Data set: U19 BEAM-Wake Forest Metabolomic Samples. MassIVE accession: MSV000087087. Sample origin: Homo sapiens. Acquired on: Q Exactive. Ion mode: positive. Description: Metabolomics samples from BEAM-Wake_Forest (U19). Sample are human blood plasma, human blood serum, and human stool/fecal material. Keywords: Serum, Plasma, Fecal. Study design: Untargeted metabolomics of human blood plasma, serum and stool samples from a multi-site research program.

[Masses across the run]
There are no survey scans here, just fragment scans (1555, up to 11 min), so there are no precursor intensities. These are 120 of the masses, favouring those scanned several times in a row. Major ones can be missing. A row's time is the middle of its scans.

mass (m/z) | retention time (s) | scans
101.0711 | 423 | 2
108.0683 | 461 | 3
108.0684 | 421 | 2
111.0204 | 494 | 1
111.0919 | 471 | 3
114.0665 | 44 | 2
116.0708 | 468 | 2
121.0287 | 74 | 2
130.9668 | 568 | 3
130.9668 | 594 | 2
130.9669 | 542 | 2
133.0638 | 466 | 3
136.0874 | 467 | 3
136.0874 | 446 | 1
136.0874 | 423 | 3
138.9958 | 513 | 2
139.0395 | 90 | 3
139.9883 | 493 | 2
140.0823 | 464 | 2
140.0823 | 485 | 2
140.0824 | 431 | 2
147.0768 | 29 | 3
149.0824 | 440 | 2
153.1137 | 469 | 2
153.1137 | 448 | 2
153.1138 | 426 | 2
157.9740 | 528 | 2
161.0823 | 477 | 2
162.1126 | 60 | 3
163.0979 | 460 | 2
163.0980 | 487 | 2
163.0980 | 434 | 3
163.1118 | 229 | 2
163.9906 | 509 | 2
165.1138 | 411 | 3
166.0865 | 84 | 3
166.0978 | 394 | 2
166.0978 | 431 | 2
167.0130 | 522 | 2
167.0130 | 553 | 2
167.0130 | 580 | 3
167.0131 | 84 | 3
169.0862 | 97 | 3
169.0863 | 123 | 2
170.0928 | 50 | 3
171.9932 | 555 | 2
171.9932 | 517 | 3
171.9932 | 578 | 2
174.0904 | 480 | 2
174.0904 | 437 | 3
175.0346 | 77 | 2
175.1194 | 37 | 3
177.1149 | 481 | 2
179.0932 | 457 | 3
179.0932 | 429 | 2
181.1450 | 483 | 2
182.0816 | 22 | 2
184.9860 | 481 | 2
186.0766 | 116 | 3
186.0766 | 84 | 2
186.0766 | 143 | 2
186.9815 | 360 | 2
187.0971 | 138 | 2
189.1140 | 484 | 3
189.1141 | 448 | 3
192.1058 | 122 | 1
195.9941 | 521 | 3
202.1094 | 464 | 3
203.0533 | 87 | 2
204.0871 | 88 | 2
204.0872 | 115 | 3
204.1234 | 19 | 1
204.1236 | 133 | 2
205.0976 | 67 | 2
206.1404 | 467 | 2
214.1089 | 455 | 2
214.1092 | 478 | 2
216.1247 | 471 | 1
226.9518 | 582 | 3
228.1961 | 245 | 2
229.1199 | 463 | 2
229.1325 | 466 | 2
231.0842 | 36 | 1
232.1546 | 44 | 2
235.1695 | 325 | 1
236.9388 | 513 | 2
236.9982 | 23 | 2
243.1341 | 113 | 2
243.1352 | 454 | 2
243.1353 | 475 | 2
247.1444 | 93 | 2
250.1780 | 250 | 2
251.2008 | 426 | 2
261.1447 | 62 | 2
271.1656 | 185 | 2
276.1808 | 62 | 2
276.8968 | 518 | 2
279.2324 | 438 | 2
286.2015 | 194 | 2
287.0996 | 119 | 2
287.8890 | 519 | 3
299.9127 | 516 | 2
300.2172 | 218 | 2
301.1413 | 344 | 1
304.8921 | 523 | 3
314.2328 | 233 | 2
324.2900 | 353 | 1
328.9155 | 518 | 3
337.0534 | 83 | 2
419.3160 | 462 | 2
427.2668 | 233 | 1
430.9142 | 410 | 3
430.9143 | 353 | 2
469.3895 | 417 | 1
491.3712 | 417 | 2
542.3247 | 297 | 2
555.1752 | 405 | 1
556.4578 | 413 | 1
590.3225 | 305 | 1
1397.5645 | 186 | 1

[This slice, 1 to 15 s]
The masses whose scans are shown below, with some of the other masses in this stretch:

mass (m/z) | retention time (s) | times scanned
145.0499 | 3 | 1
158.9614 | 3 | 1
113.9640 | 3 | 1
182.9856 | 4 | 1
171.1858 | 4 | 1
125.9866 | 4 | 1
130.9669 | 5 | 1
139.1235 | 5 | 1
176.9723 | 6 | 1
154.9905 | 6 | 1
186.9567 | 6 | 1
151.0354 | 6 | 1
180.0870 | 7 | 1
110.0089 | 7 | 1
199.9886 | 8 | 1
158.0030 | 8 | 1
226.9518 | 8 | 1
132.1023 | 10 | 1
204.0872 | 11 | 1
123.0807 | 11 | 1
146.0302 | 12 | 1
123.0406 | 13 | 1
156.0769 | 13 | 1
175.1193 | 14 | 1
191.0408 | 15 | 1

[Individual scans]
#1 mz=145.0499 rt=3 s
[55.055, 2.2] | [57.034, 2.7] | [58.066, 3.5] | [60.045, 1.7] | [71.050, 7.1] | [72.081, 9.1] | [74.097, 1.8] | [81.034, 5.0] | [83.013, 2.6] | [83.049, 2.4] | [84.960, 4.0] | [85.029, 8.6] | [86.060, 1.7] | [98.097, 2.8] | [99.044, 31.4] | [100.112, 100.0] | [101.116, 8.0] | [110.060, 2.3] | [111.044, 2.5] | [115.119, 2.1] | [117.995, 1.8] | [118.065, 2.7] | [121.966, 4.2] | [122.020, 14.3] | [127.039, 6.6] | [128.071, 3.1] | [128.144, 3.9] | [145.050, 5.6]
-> Ion formula C6H9O4+; adduct and structure open. Much of the strong signal is not assigned to this ion.

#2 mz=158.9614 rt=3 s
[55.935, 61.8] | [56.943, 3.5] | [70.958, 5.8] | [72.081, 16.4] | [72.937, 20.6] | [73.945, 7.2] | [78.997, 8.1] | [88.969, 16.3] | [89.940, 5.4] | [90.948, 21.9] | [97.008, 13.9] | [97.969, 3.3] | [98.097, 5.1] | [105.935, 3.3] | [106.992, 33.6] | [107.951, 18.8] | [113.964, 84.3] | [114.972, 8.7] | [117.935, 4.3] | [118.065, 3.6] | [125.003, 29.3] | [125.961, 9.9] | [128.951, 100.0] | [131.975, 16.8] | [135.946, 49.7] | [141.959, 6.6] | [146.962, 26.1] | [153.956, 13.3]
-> Likely salt cluster ion. (p = 0.80)

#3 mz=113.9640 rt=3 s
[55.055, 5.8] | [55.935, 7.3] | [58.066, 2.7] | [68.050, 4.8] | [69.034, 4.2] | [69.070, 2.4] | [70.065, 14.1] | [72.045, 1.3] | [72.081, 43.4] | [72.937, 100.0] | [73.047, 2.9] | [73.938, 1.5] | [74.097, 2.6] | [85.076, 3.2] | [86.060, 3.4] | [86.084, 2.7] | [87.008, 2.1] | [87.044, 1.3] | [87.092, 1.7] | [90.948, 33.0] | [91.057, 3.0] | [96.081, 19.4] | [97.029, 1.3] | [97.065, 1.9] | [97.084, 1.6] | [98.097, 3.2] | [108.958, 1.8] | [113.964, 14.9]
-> Probably not a sample metabolite as such: iron adduct ion, FeC2H4NO+. This scan alone may not settle the call. (p = 0.95)

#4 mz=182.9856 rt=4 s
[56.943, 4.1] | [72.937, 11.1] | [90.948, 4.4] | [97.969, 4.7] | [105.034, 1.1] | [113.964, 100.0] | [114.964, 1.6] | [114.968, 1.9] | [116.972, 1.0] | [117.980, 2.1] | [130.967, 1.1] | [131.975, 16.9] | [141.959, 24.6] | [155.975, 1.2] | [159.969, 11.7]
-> Likely inorganic or metal-containing ion. (p = 0.80)

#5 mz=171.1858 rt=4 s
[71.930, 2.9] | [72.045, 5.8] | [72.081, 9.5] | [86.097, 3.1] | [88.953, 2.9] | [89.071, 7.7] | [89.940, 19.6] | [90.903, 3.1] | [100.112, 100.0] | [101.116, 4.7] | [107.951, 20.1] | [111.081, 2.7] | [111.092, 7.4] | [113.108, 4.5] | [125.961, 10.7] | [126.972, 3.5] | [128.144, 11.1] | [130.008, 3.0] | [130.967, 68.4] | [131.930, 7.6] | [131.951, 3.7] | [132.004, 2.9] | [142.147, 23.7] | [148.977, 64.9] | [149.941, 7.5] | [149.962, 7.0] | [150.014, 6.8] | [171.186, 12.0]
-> Ion C10H23N2+, likely [M+H]+ of C10H22N2; structure open. Much of the strong signal is not assigned to this ion.

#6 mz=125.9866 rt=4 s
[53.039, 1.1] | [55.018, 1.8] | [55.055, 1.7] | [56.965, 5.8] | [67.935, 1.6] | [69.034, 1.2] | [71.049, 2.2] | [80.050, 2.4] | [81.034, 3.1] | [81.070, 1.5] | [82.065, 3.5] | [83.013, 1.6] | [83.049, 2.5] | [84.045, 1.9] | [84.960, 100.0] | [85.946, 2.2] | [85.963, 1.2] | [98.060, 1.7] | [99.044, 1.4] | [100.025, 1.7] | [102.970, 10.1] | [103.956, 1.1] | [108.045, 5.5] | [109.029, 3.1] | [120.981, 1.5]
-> Probably not a sample metabolite as such: calcium adduct ion, CaC3H4NO2+. (p = 0.65)

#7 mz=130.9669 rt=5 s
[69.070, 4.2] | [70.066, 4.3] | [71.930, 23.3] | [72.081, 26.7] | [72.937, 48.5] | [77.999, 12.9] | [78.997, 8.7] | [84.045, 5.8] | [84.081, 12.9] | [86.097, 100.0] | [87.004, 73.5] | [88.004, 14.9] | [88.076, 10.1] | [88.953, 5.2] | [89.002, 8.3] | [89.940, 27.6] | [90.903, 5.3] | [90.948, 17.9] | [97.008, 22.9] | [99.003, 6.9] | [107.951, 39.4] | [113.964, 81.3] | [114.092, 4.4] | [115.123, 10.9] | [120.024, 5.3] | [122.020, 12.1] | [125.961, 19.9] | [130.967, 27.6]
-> Probably not a sample metabolite as such: iron adduct ion, FeC2H5NO2+. (p = 0.97)

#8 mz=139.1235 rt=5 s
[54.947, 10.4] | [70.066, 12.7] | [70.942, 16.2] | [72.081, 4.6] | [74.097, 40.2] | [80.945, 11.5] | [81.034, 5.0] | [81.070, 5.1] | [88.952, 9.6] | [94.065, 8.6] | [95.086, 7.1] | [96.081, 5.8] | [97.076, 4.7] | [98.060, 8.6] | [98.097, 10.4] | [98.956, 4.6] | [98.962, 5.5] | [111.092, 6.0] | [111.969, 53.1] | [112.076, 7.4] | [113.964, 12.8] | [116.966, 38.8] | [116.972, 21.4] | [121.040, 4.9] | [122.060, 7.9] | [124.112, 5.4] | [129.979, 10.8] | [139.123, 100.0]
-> Tentative composition C8H15N2+. The call may need more than this one scan. Much of the strong signal is not assigned to this ion.

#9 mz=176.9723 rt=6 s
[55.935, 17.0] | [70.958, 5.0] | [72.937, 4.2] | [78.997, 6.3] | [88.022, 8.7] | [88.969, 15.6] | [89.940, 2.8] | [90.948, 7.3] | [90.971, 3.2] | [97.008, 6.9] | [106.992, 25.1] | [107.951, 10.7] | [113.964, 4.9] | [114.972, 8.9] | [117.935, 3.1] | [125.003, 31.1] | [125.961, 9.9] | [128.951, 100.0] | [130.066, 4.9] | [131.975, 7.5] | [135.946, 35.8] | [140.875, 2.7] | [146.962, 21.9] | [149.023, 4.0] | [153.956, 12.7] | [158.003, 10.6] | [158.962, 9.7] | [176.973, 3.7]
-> Likely inorganic or metal-containing ion. (p = 0.80)

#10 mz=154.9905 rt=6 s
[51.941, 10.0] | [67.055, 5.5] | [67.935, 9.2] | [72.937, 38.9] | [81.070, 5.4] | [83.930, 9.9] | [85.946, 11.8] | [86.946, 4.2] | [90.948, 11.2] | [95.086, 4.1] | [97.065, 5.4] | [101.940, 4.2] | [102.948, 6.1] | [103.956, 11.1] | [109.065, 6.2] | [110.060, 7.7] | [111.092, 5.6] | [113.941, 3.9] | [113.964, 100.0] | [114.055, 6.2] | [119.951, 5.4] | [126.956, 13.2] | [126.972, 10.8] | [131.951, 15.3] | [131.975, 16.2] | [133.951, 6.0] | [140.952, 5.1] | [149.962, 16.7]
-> Likely inorganic or metal-containing ion. (p = 0.80)

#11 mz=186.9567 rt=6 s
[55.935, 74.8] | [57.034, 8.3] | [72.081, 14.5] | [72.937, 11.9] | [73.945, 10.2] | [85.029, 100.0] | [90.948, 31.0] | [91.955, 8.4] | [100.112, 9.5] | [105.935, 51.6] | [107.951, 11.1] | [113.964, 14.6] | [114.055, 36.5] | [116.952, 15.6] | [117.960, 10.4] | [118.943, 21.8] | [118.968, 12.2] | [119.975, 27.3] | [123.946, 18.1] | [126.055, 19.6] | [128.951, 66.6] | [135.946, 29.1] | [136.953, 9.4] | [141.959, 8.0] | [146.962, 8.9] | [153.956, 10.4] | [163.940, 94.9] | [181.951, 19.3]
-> Likely inorganic or metal-containing ion. (p = 0.80)

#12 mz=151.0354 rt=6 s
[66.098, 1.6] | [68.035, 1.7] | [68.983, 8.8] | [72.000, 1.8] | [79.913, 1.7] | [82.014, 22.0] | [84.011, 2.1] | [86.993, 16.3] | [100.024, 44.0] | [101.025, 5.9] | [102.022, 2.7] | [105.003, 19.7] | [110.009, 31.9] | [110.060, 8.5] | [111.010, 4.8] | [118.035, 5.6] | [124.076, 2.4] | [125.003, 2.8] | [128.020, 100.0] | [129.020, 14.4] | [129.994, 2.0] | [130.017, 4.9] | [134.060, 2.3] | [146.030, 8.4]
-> Probably not a sample metabolite as such: magnesium adduct ion, MgC5H7N2O2+. (p = 0.79)

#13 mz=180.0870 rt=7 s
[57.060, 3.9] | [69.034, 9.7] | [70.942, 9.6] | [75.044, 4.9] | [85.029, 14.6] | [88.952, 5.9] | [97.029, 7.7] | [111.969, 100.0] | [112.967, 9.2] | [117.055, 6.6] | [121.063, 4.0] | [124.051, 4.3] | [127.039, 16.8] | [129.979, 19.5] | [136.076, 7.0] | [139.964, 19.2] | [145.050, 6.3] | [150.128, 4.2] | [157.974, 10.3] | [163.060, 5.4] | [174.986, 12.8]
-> Tentative composition C6H14NO5+. Much of the strong signal is not assigned to this ion.

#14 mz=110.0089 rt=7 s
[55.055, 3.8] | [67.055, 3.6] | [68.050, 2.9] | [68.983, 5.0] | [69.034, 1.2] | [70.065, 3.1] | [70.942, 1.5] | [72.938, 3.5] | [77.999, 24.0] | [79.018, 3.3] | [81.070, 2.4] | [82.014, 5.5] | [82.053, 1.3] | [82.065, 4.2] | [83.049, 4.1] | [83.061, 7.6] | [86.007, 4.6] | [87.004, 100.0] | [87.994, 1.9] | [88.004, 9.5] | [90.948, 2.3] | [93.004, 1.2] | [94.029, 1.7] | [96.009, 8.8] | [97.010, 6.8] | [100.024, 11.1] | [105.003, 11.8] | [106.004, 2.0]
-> Probably not a sample metabolite as such: magnesium adduct ion, MgC3H4NO2+. (p = 0.94)

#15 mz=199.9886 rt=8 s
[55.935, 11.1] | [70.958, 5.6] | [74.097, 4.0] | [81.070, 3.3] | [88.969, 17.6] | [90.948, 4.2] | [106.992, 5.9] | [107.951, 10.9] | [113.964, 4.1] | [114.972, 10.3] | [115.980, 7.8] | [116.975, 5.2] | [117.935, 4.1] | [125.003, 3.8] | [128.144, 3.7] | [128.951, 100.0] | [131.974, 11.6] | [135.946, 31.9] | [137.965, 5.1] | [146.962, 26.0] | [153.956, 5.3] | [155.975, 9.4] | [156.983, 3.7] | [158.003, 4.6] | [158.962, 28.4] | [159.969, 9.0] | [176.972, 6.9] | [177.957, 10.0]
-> Likely inorganic or metal-containing ion. (p = 0.80)

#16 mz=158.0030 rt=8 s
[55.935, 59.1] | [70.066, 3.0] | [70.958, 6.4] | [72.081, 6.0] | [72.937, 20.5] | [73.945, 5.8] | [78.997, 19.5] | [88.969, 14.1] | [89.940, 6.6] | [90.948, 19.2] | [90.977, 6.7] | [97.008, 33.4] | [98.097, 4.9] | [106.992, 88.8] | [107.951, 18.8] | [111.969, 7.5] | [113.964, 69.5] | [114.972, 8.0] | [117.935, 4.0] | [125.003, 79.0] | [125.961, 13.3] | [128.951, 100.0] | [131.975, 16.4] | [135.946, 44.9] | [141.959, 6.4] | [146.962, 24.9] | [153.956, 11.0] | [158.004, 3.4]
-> Likely inorganic or metal-containing ion. This scan alone may not settle the call. (p = 0.78)

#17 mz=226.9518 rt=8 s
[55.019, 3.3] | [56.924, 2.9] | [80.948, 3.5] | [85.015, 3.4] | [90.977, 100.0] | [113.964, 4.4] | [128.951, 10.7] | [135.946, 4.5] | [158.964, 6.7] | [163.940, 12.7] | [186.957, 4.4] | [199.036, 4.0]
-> Likely salt cluster ion. (p = 0.80)

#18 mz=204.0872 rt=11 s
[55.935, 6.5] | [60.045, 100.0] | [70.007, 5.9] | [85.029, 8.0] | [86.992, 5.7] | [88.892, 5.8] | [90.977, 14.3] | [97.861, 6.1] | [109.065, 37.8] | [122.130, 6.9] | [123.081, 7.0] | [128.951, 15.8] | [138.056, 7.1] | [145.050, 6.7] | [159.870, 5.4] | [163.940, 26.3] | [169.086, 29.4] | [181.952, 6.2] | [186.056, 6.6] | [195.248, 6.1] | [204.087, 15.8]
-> Ion formula C8H14NO5+; adduct and structure open. This scan alone may not settle the call. (p = 0.93).
Peak assignments: 60.045 = C2H6NO+; 85.029 = C4H5O2+; 109.065 = C7H9O+; 138.056 = C7H8NO2+; 145.050 = C6H9O4+; 204.087 = C8H14NO5+ (precursor)

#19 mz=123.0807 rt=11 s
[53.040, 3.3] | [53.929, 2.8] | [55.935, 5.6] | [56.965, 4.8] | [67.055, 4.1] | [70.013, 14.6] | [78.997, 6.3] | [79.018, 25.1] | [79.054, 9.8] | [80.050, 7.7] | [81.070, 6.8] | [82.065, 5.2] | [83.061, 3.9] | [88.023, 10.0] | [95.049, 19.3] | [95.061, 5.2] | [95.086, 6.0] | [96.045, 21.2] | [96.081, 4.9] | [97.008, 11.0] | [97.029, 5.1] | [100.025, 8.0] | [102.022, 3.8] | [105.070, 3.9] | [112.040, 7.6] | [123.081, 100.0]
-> Ion C8H11O+, likely [M+H]+ of C8H10O; structure open.

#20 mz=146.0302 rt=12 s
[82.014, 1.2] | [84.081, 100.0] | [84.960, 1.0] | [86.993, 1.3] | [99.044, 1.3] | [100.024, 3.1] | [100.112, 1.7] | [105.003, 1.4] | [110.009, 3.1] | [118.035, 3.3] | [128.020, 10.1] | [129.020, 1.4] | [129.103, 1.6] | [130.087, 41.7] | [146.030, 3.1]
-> Probably not a sample metabolite as such: magnesium adduct ion, MgC3H8NO4+. (p = 0.67)

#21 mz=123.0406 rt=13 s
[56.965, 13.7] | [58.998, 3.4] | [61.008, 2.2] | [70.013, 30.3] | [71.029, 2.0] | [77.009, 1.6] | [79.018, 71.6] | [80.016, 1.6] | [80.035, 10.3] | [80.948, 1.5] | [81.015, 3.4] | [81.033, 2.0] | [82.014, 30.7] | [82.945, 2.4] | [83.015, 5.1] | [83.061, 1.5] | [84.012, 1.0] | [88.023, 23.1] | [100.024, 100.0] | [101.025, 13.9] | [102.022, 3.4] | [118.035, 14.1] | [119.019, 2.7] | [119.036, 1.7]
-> Probably not a sample metabolite as such: magnesium adduct ion, MgC4H7N2O+. This scan alone may not settle the call. (p = 0.85)

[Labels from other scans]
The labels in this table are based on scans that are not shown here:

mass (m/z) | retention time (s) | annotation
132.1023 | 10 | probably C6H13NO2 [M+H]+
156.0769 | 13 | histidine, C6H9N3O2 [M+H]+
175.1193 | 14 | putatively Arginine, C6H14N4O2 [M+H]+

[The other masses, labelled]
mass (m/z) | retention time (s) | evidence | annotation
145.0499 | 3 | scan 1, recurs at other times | probably C6H9O4+ (the spectrum may be mixed) (perhaps background, or a peak's tail)
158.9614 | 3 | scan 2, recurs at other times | probably a salt cluster ion (perhaps background, or a peak's tail)
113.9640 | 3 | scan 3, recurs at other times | probably an iron adduct ion (perhaps background, or a peak's tail)
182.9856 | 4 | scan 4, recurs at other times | probably an inorganic or metal-containing ion (perhaps background, or a peak's tail)
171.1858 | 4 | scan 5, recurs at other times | probably C10H22N2 [M+H]+ (the spectrum may be mixed) (perhaps background, or a peak's tail)
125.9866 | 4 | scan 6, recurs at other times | probably a calcium adduct ion (perhaps background, or a peak's tail)
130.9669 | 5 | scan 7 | probably an iron adduct ion
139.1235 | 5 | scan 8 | tentatively C8H15N2+ (the spectrum may be mixed)
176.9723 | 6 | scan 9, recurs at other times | probably an inorganic or metal-containing ion (perhaps background, or a peak's tail)
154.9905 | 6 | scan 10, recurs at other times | probably an inorganic or metal-containing ion (perhaps background, or a peak's tail)
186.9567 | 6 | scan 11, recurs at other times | probably an inorganic or metal-containing ion (perhaps background, or a peak's tail)
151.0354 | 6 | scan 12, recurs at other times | probably a magnesium adduct ion (perhaps background, or a peak's tail)
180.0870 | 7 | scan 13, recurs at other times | tentatively C6H14NO5+ (the spectrum may be mixed) (perhaps background, or a peak's tail)
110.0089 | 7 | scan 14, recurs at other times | probably a magnesium adduct ion (perhaps background, or a peak's tail)
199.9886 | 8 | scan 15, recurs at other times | probably an inorganic or metal-containing ion (perhaps background, or a peak's tail)
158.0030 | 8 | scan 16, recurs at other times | probably an inorganic or metal-containing ion (perhaps background, or a peak's tail)
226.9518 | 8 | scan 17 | probably a salt cluster ion
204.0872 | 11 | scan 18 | probably C8H14NO5+
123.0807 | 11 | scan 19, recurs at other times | probably C8H10O [M+H]+ (perhaps background, or a peak's tail)
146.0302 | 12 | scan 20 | probably a magnesium adduct ion
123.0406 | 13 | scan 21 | probably a magnesium adduct ion
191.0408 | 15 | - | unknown